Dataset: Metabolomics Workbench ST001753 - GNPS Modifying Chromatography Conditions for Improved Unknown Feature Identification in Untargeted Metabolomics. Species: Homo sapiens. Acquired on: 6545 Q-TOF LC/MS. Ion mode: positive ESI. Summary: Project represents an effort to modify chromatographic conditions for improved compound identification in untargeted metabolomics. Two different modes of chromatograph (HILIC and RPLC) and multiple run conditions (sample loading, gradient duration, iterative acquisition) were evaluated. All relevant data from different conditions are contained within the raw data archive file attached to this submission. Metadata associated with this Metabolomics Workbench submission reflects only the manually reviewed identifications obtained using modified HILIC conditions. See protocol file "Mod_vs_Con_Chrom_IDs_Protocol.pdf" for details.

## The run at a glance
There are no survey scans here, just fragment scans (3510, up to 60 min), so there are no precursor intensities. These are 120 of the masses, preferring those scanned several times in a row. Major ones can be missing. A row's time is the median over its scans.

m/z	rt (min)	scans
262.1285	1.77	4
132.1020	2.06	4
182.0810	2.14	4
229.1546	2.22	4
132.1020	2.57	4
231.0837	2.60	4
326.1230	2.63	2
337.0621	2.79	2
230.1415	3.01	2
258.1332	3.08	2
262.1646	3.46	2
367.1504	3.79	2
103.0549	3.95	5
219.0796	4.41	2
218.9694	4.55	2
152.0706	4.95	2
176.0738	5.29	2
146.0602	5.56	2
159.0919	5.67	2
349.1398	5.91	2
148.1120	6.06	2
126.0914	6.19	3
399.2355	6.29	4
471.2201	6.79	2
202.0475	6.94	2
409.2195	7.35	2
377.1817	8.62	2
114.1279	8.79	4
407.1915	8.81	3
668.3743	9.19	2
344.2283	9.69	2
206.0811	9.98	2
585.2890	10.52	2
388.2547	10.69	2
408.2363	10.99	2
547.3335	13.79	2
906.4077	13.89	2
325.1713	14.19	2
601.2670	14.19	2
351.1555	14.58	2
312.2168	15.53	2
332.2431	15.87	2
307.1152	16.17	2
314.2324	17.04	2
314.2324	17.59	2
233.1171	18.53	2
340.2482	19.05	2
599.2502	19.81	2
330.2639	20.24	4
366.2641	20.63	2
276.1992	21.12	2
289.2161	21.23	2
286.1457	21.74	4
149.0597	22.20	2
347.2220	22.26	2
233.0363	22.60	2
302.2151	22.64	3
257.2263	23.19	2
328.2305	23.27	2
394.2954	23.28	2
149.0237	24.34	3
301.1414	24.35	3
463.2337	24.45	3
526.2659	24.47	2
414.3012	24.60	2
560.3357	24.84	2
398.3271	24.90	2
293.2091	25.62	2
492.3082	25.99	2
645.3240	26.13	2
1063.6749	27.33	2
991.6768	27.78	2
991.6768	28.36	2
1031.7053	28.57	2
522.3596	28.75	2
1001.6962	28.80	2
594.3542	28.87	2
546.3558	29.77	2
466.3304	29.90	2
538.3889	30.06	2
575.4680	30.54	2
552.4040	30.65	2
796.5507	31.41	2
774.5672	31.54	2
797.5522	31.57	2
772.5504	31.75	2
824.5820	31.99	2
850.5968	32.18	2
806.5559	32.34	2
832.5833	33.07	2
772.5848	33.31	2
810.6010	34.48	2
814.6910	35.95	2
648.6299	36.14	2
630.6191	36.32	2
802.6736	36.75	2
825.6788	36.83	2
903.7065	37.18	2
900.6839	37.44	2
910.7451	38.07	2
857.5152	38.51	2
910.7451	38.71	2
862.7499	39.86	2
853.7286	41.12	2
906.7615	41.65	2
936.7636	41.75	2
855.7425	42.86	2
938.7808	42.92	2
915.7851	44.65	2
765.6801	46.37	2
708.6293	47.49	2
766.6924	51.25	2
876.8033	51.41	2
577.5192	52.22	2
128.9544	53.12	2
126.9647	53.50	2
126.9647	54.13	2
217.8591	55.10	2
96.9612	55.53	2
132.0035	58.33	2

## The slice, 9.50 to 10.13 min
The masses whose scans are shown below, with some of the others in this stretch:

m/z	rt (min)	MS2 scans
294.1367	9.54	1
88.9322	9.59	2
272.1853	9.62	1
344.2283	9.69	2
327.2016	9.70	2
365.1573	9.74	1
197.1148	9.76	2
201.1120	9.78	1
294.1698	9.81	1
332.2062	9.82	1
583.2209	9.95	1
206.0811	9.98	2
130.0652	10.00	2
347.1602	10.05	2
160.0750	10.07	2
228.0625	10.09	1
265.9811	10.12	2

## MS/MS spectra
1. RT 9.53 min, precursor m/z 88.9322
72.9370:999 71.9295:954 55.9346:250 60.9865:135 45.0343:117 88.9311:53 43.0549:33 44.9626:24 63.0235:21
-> Likely inorganic or metal-containing ion.

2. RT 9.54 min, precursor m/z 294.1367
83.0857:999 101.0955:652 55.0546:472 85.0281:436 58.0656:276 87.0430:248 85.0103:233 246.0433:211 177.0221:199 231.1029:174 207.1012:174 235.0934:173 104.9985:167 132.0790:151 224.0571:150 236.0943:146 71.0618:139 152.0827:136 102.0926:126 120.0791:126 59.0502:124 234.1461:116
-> Small ions: 87.0430 C4H7O2+, 85.0281 C4H5O2+, 83.0857 C6H11+, 58.0656 C3H8N+, 55.0546 C4H7+. Ranked ion formulas (unconfirmed): C12H24NO5S+, score 0.34.

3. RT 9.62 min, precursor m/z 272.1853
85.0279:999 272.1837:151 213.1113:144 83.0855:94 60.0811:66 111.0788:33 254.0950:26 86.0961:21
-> acylcarnitine; CAR 7:1; C14H25NO4; [M+H]+.
Assigned peaks: 60.0811: C3H10N+; 83.0855: C6H11+; 85.0279: C4H5O2+; 213.1113: C11H17O4+ (loss of C3H9N); 272.1837: precursor

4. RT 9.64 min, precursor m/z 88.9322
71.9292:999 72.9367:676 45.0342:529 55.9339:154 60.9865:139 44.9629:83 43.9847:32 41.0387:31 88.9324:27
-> Likely inorganic or metal-containing ion.

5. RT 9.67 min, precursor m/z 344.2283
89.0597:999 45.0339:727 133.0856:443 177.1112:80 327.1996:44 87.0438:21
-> heptaethylene glycol, OCCOCCOCCOCCOCCOCCOCCO or a close isomer (C14H30O8, [M+NH4]+). Likely class: Organooxygen compounds.
Ranked candidates for C14H30O8 [M+NH4]+: heptaethylene glycol, OCCOCCOCCOCCOCCOCCOCCO: 0.48; something else: 0.52
Assigned peaks: 45.0339: C2H5O+; 89.0597: C4H9O2+; 133.0856: C6H13O3+; 177.1112: C8H17O4+; 327.1996: C14H31O8+ (loss of NH3)

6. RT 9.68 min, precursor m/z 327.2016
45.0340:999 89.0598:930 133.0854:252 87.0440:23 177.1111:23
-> Comes out with scan 5, and together they fit one molecule, C14H30O8, as [M+NH4]+ there and [M+H]+ here. [M+H]+ of C14H30O8; probably heptaethylene glycol, OCCOCCOCCOCCOCCOCCOCCO or a near isomer. Likely class: Organooxygen compounds.
Ranked candidates for C14H30O8 [M+H]+: heptaethylene glycol, OCCOCCOCCOCCOCCOCCOCCO: 0.46; something else: 0.54
Assigned peaks: 45.0340: C2H5O+; 89.0598: C4H9O2+; 133.0854: C6H13O3+

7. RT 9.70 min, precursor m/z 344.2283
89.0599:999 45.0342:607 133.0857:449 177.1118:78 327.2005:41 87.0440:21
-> heptaethylene glycol, OCCOCCOCCOCCOCCOCCOCCO or a close isomer (C14H30O8, [M+NH4]+).
Ranked candidates for C14H30O8 [M+NH4]+: heptaethylene glycol, OCCOCCOCCOCCOCCOCCOCCO: 0.48; something else: 0.52
Assigned peaks: 45.0342: C2H5O+; 89.0599: C4H9O2+; 133.0857: C6H13O3+; 177.1118: C8H17O4+; 327.2005: C14H31O8+ (loss of NH3)

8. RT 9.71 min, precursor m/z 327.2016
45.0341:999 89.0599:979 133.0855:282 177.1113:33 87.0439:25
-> Elutes with scan 5, and the two masses fit one molecule, C14H30O8, as [M+NH4]+ there and [M+H]+ here. [M+H]+ of C14H30O8; probably heptaethylene glycol, OCCOCCOCCOCCOCCOCCOCCO or a near isomer. Likely class: Organooxygen compounds.
Ranked candidates for C14H30O8 [M+H]+: heptaethylene glycol, OCCOCCOCCOCCOCCOCCOCCO: 0.46; something else: 0.54
Assigned peaks: 45.0341: C2H5O+; 89.0599: C4H9O2+; 133.0855: C6H13O3+

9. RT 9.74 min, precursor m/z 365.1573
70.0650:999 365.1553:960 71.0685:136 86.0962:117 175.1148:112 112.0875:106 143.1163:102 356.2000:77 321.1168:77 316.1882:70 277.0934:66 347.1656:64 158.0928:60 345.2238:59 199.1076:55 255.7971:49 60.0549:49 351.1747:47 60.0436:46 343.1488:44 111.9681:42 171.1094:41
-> Appears at about the same time as scan 5, and together they fit one molecule, C14H30O8, as [M+NH4]+ there and [M+K]+ here. Going by this scan only: Small ions: 86.0962 C5H12N+, 70.0650 C4H8N+. Possible markers: 70.0650 (proline immonium).

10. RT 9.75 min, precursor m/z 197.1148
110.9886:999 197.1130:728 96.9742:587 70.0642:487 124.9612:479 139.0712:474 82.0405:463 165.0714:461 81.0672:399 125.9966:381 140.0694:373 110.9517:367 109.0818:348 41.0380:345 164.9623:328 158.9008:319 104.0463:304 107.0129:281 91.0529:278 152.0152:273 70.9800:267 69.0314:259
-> Small ions: 41.0380 C3H5+.

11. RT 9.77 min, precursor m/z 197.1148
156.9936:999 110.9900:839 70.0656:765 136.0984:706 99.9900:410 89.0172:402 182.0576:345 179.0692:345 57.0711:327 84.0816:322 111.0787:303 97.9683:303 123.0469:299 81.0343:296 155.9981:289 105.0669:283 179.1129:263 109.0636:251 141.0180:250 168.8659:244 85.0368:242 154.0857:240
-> Not annotated.

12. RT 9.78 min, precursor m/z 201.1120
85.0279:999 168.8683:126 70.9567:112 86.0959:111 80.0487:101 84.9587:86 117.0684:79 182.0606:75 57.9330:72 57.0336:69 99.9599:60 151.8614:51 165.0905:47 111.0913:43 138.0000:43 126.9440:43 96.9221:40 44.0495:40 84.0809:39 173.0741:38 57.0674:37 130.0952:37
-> Small ions: 85.0279 C4H5O2+, 80.0487 C5H6N+, 57.0336 C3H5O+.

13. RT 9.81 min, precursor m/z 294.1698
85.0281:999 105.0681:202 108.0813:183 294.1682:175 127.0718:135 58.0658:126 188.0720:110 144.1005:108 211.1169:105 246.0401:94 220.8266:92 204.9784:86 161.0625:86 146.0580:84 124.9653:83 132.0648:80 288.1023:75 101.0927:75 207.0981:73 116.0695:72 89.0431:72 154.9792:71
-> Ion formula C16H24NO4+; adduct and structure open.
Assigned peaks: 58.0658: C3H8N+; 85.0281: C4H5O2+; 108.0813: C7H10N+; 116.0695: C5H10NO2+; 132.0648: C5H10NO3+; 294.1682: precursor

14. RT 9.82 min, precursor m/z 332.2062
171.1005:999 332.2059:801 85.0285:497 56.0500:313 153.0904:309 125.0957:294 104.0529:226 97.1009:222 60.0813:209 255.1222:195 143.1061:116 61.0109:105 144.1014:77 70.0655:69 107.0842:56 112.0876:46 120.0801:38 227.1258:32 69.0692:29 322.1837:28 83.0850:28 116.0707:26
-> CAR 9:1;O2, C16H29NO6, [M+H]+; acylcarnitine by its class-specific fragments.
Assigned peaks: 56.0500: C3H6N+; 60.0813: C3H10N+; 70.0655: C4H8N+; 85.0285: C4H5O2+; 97.1009: C7H13+; 125.0957: C8H13O+; 143.1061: C8H15O2+; 144.1014: C7H14NO2+; 153.0904: C9H13O2+; 171.1005: C9H15O3+; 255.1222: C13H19O5+; 332.2059: precursor

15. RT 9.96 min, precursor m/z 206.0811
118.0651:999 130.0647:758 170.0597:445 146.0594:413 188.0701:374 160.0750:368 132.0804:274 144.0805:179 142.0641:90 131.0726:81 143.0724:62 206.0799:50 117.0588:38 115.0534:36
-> Neutral formula C11H11NO3 ([M+H]+); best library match Indolelactic acid, SMILES O=C(O)C(O)Cc1c[nH]c2ccccc12.
Assigned peaks: 115.0534: C9H7+ (loss of C2H5NO3); 118.0651: C8H8N+ (piece *c1c[nH]c2ccccc12); 130.0647: C9H8N+ indolylmethyl (quinolinium); 132.0804: C9H10N+ (piece *Cc1c[nH]c2ccccc12); 142.0641: C10H8N+ (loss of CH2O2 + H2O); 144.0805: C10H10N+ (loss of CH2O3); 146.0594: C9H8NO+ (loss of C2H4O2); 160.0750: C10H10NO+ (loss of CH2O2); 170.0597: C11H8NO+ (loss of 2 H2O); 188.0701: C11H10NO2+ (loss of H2O); 206.0799: precursor

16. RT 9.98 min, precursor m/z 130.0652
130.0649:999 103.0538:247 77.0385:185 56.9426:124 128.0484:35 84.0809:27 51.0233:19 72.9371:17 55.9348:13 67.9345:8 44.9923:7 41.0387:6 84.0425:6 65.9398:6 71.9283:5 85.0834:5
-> Ion formula C9H8N+; adduct and structure open. May be an in-source fragment.
Assigned peaks: 51.0233: C4H3+ (loss of C5H5N); 77.0385: C6H5+ (loss of C3H3N); 103.0538: C8H7+ (loss of HCN); 130.0649: precursor

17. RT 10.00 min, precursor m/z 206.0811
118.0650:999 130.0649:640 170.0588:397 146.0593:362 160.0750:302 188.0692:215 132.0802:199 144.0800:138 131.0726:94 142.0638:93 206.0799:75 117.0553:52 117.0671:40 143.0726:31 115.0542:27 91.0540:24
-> Indolelactic acid, C11H11NO3, [M+H]+, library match (level 2). SMILES O=C(O)C(O)Cc1c[nH]c2ccccc12.
Assigned peaks: 115.0542: C9H7+ (loss of C2H5NO3); 117.0553: C5H9O3+ (loss of C6H3N); 118.0650: C8H8N+ (piece *c1c[nH]c2ccccc12); 130.0649: C9H8N+ indolylmethyl (quinolinium); 132.0802: C9H10N+ (piece *Cc1c[nH]c2ccccc12); 144.0800: C10H10N+ (loss of CH2O3); 146.0593: C9H8NO+ (loss of C2H4O2); 160.0750: C10H10NO+ (loss of CH2O2); 170.0588: C11H8NO+ (loss of 2 H2O); 188.0692: C11H10NO2+ (loss of H2O); 206.0799: precursor

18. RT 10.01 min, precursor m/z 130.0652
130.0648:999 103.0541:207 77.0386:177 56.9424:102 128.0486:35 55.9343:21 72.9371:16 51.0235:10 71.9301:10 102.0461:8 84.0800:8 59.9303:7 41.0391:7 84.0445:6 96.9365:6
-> Ion formula C9H8N+; adduct and structure open. May be an in-source fragment.
Assigned peaks: 51.0235: C4H3+ (loss of C5H5N); 77.0386: C6H5+ (loss of C3H3N); 103.0541: C8H7+ (loss of HCN); 130.0648: precursor

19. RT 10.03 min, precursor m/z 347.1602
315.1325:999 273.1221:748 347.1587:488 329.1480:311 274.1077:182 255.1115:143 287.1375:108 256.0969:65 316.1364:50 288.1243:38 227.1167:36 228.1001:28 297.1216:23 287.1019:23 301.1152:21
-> Ion formula C18H23N2O5+; adduct and structure open.
Assigned peaks: 255.1115: C15H15N2O2+ (loss of C3H8O3); 256.0969: C15H14NO3+ (loss of C3H9NO2); 273.1221: C15H17N2O3+ (loss of C3H6O2); 274.1077: C15H16NO4+ (loss of C3H7NO); 287.1375: C16H19N2O3+ (loss of C2H4O2); 315.1325: C17H19N2O4+ (loss of CH4O); 329.1480: C18H21N2O4+ (loss of H2O); 347.1587: precursor

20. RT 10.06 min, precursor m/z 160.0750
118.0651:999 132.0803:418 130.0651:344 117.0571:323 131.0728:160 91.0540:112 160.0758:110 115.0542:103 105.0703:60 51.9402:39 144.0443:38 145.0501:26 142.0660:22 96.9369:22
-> [M+H]+ of C10H9NO; probably Indole-3-acetaldehyde, O=CCc1c[nH]c2ccccc12 or a near isomer. Likely class: Indoles and derivatives.
Ranked candidates for C10H9NO [M+H]+: Indole-3-acetaldehyde, O=CCc1c[nH]c2ccccc12: 0.38; something else: 0.62
Assigned peaks: 91.0540: C7H7+ (loss of C3H3NO); 105.0703: C8H9+ (loss of C2HNO); 115.0542: C9H7+ (loss of CH3NO); 117.0571: C8H7N+•; 118.0651: C8H8N+ (loss of C2H2O); 130.0651: C9H8N+ (loss of CH2O); 131.0728: C9H9N+•; 132.0803: C9H10N+ (loss of CO); 160.0758: precursor

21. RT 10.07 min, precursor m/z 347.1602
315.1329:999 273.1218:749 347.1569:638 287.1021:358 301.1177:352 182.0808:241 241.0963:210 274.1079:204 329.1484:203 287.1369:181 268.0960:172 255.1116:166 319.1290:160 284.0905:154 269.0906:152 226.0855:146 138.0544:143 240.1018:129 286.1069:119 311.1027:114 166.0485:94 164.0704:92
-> Likely formula C18H22N2O5 ([M+H]+, ion C18H23N2O5+).
Assigned peaks: 138.0544: C7H8NO2+; 164.0704: C9H10NO2+; 166.0485: C8H8NO3+; 182.0808: C9H12NO3+; 226.0855: C14H12NO2+; 240.1018: C15H14NO2+; 241.0963: C14H13N2O2+; 255.1116: C15H15N2O2+ (loss of C3H8O3); 268.0960: C16H14NO3+; 269.0906: C15H13N2O3+; 273.1218: C15H17N2O3+ (loss of C3H6O2); 274.1079: C15H16NO4+ (loss of C3H7NO); 284.0905: C16H14NO4+; 286.1069: C16H16NO4+ (loss of C2H7NO); 287.1021: C15H15N2O4+ (loss of C3H8O); 287.1369: C16H19N2O3+ (loss of C2H4O2); 301.1177: C16H17N2O4+ (loss of C2H6O); 315.1329: C17H19N2O4+ (loss of CH4O); 319.1290: C16H19N2O5+ (loss of C2H4); 329.1484: C18H21N2O4+ (loss of H2O); 347.1569: precursor

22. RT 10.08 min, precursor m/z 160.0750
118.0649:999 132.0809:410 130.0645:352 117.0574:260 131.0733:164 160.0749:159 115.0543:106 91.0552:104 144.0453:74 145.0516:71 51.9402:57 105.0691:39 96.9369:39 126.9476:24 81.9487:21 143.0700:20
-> [M+H]+ of C10H9NO; probably Indole-3-acetaldehyde, O=CCc1c[nH]c2ccccc12 or a near isomer. Likely class: Indoles and derivatives.
Ranked candidates for C10H9NO [M+H]+: Indole-3-acetaldehyde, O=CCc1c[nH]c2ccccc12: 0.38; something else: 0.62
Assigned peaks: 115.0543: C9H7+ (loss of CH3NO); 117.0574: C8H7N+•; 118.0649: C8H8N+ (loss of C2H2O); 130.0645: C9H8N+ (loss of CH2O); 131.0733: C9H9N+•; 132.0809: C9H10N+ (loss of CO); 160.0749: precursor

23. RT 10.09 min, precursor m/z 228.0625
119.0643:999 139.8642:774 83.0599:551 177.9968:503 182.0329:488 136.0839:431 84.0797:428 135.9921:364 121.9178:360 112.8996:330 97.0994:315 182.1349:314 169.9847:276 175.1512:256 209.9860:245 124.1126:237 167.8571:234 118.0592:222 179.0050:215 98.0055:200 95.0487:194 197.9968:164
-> Ion formula probably C11H11NNaO3+. Another ion of the same compound would help confirm this. Some main peaks are unassigned, so the spectrum may be mixed.

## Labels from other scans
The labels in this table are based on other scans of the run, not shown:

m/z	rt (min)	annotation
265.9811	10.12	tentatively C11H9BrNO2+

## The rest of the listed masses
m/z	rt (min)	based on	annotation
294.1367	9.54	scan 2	unassigned
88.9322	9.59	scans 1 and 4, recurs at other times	probably an inorganic or metal-containing ion (perhaps background, or a peak's tail)
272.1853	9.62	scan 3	CAR 7:1, C14H25NO4 [M+H]+
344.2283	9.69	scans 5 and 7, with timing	probably [M+NH4]+ of the molecule that gives 327.2016 (likely heptaethylene glycol or an isomer), usually a lab contaminant
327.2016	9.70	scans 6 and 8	likely heptaethylene glycol or an isomer, C14H30O8 [M+H]+, usually a lab contaminant
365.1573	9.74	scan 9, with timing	probably [M+K]+ of the molecule that gives 327.2016 (likely heptaethylene glycol or an isomer), usually a lab contaminant
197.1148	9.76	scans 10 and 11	unassigned
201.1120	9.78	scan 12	unassigned
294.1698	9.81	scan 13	C16H24NO4+
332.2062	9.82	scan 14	CAR 9:1;O2, C16H29NO6 [M+H]+
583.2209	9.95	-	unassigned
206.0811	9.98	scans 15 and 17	putatively Indolelactic acid, C11H11NO3 [M+H]+
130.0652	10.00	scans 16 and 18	C9H8N+
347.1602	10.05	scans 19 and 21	probably C18H22N2O5 [M+H]+
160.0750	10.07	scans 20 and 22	likely Indole-3-acetaldehyde or an isomer, C10H9NO [M+H]+
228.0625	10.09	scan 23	tentatively C11H11NNaO3+ (the spectrum may be mixed)

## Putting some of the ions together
- At 9.70 min, 3 masses probably come from one molecule, likely heptaethylene glycol or an isomer (C14H30O8), usually a lab contaminant: 327.2016 [M+H]+, 344.2283 [M+NH4]+ and 365.1573 [M+K]+.